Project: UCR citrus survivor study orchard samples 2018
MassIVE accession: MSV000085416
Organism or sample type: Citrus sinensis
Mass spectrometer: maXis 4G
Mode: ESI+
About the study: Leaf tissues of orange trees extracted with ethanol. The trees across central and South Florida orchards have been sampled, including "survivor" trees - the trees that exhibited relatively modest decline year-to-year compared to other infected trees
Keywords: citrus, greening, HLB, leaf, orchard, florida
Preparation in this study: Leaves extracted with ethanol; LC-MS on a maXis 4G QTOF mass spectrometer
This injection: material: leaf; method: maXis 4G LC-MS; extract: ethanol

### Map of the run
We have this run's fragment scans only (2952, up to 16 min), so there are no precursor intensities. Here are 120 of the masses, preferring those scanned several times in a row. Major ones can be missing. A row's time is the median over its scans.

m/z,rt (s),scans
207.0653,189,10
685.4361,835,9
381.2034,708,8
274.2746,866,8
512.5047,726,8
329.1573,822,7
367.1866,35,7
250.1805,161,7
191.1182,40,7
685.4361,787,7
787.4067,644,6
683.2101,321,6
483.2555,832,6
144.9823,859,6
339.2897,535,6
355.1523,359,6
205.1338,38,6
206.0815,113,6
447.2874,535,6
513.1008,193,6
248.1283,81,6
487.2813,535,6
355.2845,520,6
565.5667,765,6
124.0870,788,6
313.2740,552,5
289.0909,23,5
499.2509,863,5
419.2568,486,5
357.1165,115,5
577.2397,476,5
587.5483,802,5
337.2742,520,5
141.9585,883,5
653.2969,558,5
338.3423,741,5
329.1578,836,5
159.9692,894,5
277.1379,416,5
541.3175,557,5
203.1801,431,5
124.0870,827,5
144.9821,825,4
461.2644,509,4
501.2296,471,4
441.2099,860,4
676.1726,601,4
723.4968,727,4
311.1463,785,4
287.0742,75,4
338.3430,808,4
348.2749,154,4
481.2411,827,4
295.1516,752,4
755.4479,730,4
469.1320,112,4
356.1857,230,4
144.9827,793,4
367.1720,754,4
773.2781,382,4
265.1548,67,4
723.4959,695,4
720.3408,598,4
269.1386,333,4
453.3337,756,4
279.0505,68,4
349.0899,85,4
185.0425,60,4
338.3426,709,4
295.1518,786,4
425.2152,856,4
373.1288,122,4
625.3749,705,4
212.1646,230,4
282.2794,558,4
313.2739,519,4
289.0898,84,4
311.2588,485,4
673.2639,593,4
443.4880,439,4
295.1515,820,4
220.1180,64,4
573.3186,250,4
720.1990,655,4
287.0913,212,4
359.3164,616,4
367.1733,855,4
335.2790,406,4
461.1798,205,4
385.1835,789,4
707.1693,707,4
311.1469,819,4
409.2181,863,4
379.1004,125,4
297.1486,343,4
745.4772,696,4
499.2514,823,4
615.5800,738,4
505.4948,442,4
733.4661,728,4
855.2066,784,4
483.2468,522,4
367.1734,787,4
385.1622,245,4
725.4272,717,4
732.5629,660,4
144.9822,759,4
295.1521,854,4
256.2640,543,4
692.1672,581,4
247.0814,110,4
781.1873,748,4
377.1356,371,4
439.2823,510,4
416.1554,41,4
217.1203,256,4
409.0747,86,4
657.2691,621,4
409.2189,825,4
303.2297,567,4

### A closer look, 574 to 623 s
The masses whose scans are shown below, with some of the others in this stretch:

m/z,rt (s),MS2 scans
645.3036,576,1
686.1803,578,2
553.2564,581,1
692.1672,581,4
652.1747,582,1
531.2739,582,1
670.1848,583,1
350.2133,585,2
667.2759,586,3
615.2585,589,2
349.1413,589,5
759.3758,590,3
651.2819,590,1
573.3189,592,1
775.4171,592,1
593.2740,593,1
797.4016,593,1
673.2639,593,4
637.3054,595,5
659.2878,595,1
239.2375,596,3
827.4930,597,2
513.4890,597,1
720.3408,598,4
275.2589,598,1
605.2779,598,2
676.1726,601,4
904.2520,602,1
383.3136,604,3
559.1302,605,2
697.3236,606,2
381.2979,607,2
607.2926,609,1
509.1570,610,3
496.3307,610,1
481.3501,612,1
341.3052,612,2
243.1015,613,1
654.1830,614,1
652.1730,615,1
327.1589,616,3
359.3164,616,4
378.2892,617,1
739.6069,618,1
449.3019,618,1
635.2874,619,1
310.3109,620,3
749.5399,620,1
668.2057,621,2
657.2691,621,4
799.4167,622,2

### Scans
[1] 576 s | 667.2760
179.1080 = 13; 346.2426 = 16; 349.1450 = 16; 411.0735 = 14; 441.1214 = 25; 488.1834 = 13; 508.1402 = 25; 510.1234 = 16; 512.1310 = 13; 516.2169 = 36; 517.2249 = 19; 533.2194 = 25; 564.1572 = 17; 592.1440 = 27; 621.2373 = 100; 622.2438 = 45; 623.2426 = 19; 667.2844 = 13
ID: Tentative composition C37H39N4O8+. A better scan would help confirm this.

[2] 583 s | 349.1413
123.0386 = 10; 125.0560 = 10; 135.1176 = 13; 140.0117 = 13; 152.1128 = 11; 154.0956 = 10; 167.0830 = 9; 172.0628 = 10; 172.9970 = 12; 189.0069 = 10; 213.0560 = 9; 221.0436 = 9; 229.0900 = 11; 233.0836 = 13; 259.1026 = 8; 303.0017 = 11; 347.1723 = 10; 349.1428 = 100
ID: Tentative composition C20H22NaO4+. A better scan would help confirm this.

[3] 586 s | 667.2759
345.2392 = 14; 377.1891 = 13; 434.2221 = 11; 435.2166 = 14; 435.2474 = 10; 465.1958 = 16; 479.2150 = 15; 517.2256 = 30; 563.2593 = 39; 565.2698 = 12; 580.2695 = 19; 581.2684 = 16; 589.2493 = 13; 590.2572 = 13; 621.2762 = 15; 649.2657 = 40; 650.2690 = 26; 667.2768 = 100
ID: Losses from the precursor: H2O to 649.2657. Tentative composition C37H39N4O8+. (p = 0.59)

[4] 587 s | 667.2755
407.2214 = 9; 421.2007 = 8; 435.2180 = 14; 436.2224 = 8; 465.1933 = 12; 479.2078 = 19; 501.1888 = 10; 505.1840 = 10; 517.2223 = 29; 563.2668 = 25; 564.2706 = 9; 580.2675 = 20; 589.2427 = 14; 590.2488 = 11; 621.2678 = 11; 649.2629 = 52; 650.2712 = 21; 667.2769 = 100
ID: Likely formula C37H38N4O8 ([M+H]+, ion C37H39N4O8+). (p = 0.92). Class: Tetrapyrroles and derivatives.
Ranked candidates for C37H38N4O8 [M+H]+:
  C=CC1=C(C)C2=NC1=CC1=NC(=C(CC)C1=CO)C=C1N=C3C(=C1C)C(=O)OC(O)(C(=O)OC)C3=C1NC(=C2)C(C)C1CCC(=O)OCC: 13%
  other: 87%

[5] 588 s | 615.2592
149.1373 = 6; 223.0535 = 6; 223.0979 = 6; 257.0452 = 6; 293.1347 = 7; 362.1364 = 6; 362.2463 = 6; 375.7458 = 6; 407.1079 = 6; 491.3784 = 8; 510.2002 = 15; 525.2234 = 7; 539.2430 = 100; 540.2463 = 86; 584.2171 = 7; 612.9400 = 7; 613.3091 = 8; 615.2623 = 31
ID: Tentative composition C35H36N4NaO5+. Another ion of the same compound would help confirm this. (p = 0.69)

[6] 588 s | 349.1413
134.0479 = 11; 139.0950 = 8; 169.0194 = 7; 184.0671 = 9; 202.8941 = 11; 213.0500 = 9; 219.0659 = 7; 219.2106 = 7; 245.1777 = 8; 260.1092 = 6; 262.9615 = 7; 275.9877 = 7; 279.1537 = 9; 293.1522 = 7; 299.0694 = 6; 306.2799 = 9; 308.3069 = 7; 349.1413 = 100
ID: Tentative composition C20H22NaO4+. A better scan would help confirm this.

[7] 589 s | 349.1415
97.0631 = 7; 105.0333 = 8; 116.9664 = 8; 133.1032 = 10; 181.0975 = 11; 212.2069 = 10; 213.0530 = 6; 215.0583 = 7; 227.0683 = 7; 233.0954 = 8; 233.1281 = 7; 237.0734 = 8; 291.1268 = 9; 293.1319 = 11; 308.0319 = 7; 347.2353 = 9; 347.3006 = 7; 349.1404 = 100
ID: Tentative composition C20H22NaO4+. A better scan would help confirm this.

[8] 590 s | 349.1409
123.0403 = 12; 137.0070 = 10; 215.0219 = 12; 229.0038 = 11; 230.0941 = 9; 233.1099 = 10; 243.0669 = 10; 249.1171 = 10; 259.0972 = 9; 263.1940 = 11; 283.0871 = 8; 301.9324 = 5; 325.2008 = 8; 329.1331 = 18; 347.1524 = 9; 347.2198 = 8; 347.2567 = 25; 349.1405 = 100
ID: Tentative composition C20H22NaO4+. A better scan would help confirm this.

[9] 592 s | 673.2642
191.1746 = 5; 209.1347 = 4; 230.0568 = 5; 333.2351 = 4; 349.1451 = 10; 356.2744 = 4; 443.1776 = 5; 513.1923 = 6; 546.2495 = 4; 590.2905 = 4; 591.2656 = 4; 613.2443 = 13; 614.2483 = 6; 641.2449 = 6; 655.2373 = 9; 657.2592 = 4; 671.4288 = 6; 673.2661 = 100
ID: Losses from the precursor: C2H4O2 to 613.2443. No confident formula. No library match.

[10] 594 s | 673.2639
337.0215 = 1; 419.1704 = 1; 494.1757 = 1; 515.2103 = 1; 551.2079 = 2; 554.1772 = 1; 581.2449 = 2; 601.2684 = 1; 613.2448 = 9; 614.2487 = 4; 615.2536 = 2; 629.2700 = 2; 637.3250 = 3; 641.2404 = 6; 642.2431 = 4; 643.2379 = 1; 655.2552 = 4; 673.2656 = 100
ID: The ion is best explained as C35H41F3N2O6P+.

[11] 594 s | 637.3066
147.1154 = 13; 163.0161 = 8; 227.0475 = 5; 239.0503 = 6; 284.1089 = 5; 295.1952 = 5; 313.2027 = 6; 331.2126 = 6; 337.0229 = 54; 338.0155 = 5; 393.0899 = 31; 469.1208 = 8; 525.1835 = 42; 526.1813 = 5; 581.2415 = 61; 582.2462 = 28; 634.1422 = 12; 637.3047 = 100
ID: Losses from the precursor: C4H8 to 581.2415, C12H20O10 to 313.2027. No confident formula. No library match.

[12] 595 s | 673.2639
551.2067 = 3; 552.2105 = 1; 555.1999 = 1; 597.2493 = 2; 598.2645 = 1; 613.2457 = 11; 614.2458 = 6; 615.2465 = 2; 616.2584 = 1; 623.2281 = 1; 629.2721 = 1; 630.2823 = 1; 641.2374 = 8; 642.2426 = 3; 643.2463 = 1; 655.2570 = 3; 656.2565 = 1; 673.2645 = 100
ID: Losses from the precursor: CH4O to 641.2374, CO2 to 629.2721. Likely formula C37H38N4O7 ([M+Na]+, ion C37H38N4NaO7+). Another ion of the same compound would help confirm this. (p = 0.82)

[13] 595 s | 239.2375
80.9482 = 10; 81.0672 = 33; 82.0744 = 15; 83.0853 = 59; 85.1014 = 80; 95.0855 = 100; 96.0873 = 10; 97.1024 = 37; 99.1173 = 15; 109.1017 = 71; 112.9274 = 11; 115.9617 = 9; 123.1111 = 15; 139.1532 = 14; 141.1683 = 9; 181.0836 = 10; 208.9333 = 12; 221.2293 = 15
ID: Composition C16H31O+; not identified further. (p = 0.98). Class: Fatty Acyls. A better scan would help confirm this.
Ranked candidates for C16H32O2 [M+H-H2O]+:
  Palmitic acid, CCCCCCCCCCCCCCCC(=O)O: 47%
  2,3-dimethyltetradecanoic acid, CCCCCCCCCCCC(C)C(C)C(=O)O: 5%
  other: 48%

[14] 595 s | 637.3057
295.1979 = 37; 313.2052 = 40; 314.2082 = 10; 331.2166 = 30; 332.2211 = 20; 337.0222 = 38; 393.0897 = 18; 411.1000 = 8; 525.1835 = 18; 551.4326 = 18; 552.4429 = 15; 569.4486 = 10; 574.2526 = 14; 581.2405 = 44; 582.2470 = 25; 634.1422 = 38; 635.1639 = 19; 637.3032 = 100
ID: Losses from the precursor: C4H8 to 581.2405. Tentative composition C37H41N4O6+. A better scan would help confirm this.

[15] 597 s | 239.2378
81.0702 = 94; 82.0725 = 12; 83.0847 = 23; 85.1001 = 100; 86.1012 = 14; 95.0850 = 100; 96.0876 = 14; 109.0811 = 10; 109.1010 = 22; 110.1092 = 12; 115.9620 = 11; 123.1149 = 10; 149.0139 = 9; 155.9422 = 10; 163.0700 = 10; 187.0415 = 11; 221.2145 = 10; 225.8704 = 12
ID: Likely formula C16H32O2 ([M+H-H2O]+, ion C16H31O+). (p = 0.84). Class: Fatty Acyls. A better scan would help confirm this.
Ranked candidates for C16H32O2 [M+H-H2O]+:
  Palmitic acid, CCCCCCCCCCCCCCCC(=O)O: 42%
  2,3-dimethyltetradecanoic acid, CCCCCCCCCCCC(C)C(C)C(=O)O: 3%
  other: 55%

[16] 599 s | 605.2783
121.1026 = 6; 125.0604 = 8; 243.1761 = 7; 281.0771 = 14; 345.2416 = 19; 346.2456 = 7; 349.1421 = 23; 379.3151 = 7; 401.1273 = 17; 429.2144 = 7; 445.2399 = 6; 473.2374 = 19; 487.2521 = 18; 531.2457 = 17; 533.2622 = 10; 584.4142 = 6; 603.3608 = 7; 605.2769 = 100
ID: Losses from the precursor: C5H8O4 to 473.2374. Low-mass fragments fit 125.0604 C7H9O2+. No confident formula. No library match.

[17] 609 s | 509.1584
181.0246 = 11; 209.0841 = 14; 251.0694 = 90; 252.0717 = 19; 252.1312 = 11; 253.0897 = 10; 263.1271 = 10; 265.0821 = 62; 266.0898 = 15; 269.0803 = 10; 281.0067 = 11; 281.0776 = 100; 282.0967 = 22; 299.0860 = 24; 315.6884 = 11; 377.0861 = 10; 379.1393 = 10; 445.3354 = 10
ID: Ranked ion formulas (unconfirmed): C23H29N2O9S+ 0.17. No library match.

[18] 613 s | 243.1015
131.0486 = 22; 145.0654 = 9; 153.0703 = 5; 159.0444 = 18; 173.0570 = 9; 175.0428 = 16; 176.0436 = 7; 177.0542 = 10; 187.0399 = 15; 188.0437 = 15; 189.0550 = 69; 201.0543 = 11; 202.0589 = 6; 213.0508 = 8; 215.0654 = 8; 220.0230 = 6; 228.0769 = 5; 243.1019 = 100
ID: Composition C15H15O3+; not identified further. (p = 1.00) Class: Coumarins and derivatives.

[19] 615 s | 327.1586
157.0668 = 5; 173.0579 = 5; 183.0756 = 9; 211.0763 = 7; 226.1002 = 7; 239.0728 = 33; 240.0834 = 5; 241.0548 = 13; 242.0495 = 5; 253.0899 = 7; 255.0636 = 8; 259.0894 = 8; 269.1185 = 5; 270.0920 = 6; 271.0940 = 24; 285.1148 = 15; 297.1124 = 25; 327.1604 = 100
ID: Composition C20H23O4+; not identified further. A better scan would help confirm this.

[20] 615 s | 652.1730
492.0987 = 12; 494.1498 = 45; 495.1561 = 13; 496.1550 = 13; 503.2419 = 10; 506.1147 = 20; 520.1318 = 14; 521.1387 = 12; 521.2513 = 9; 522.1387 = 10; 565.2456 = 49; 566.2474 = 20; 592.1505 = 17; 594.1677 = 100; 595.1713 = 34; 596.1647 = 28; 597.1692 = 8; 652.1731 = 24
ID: Losses from the precursor: C2H4O2 to 592.1505, C5H8O4 to 520.1318, C6H10O4 to 506.1147. No confident formula. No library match.

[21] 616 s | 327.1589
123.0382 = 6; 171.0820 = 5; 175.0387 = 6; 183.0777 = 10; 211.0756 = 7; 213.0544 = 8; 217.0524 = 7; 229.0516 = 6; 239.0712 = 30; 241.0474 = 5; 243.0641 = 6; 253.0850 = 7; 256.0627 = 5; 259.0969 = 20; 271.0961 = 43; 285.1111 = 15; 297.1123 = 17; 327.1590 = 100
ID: Likely formula C20H22O4 ([M+H]+, ion C20H23O4+). (p = 0.94).
Ranked candidates for C20H22O4 [M+H]+:
  Dentatin, C=CC(C)(C)c1c2c(c(OC)c3ccc(=O)oc13)C=CC(C)(C)O2: 29%
  C=CC(C)(C)c1c(OC)c2c(c3ccc(=O)oc13)OC(C)(C)C=C2: 17%
  other: 54%

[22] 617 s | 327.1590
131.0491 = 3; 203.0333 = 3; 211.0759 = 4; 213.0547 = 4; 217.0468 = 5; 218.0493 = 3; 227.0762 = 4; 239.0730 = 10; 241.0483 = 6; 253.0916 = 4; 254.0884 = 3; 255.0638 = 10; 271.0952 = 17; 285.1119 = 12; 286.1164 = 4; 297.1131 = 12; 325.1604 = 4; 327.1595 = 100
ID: Likely formula C20H22O4 ([M+H]+, ion C20H23O4+). (p = 0.93).
Ranked candidates for C20H22O4 [M+H]+:
  Dentatin, C=CC(C)(C)c1c2c(c(OC)c3ccc(=O)oc13)C=CC(C)(C)O2: 29%
  C=CC(C)(C)c1c(OC)c2c(c3ccc(=O)oc13)OC(C)(C)C=C2: 17%
  other: 54%

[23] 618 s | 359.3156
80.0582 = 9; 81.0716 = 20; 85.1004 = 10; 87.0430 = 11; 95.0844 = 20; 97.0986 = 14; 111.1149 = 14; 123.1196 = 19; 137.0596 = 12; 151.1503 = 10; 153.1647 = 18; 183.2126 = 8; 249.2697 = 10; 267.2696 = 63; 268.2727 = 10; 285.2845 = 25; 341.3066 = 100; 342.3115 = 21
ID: Composition C21H43O4+; not identified further.

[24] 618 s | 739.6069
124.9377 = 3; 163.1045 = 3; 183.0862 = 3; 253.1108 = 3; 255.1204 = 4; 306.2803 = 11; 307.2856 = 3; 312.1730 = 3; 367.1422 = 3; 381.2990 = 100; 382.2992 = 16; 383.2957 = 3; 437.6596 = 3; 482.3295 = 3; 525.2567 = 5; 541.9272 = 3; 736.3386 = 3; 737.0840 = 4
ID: Tentative composition C42H84NaO8+. A better scan would help confirm this. (p = 0.86)

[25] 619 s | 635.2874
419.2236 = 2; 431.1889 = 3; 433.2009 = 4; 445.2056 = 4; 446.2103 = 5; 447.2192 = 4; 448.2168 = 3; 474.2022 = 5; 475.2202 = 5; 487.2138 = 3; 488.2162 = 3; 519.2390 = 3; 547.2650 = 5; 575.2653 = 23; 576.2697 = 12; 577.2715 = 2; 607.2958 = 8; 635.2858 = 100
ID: Likely formula C37H38N4O6 ([M+H]+, ion C37H39N4O6+). (p = 0.92) Class: Tetrapyrroles and derivatives.

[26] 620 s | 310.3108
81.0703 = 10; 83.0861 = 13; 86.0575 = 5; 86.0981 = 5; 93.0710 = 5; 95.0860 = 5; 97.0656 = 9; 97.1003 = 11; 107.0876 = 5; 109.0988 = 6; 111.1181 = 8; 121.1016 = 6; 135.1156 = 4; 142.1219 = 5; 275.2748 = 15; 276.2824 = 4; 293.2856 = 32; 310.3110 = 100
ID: Composition C20H40NO+; not identified further. A better scan would help confirm this.

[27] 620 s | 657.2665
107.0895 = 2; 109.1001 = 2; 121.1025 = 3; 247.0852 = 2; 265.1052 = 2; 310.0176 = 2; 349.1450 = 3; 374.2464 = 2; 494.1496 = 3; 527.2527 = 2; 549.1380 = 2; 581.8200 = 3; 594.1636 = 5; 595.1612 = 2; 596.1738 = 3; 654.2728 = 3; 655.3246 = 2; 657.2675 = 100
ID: Elutes with scan 25, and the two masses fit one molecule, C37H38N4O6, as [M+H]+ there and [M+Na]+ here. That would make the ion C37H38N4NaO6+.

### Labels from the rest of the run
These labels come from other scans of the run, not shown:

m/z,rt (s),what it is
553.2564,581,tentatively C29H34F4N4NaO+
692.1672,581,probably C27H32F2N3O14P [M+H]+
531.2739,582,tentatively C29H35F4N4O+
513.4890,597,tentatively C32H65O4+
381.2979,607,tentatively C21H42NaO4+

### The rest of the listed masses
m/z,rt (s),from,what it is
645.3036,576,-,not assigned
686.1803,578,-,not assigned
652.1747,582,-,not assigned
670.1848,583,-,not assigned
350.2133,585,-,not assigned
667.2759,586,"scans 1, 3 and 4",probably C37H38N4O8 [M+H]+
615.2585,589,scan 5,tentatively C35H36N4NaO5+
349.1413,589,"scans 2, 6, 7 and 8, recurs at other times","tentatively C20H22NaO4+ (perhaps background, or a peak's tail)"
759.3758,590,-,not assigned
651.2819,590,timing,probably [M+H]+ of the molecule that gives 673.2639 (C37H38N4O7)
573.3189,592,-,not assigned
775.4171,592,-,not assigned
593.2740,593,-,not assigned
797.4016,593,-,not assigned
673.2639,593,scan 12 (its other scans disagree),probably C37H38N4O7 [M+Na]+
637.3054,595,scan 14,tentatively C37H41N4O6+
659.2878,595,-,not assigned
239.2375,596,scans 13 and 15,probably C16H32O2 [M+H-H2O]+
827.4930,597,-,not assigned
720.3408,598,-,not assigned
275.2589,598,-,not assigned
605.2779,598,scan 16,not assigned
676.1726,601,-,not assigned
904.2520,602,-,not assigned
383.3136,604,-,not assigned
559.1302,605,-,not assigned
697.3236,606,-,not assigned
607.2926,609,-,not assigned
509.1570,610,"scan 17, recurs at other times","not assigned (perhaps background, or a peak's tail)"
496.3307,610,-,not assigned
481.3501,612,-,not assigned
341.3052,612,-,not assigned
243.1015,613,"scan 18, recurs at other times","C15H15O3+ (perhaps background, or a peak's tail)"
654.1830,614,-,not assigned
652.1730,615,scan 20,not assigned
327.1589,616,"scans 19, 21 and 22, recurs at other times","probably C20H22O4 [M+H]+ (perhaps background, or a peak's tail)"
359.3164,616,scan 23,probably C21H43O4+
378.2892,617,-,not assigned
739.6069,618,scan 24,tentatively C42H84NaO8+
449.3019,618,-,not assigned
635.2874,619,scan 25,probably C37H38N4O6 [M+H]+
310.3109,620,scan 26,probably C20H40NO+
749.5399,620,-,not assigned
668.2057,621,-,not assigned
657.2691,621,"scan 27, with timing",probably [M+Na]+ of the molecule that gives 635.2874 (C37H38N4O6)
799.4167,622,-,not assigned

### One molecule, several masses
- At 593 s, 2 masses probably come from one molecule, C37H38N4O7: 673.2639 [M+Na]+ and 651.2819 [M+H]+.
- At 619 s, 2 masses probably come from one molecule, C37H38N4O6: 635.2874 [M+H]+ and 657.2691 [M+Na]+.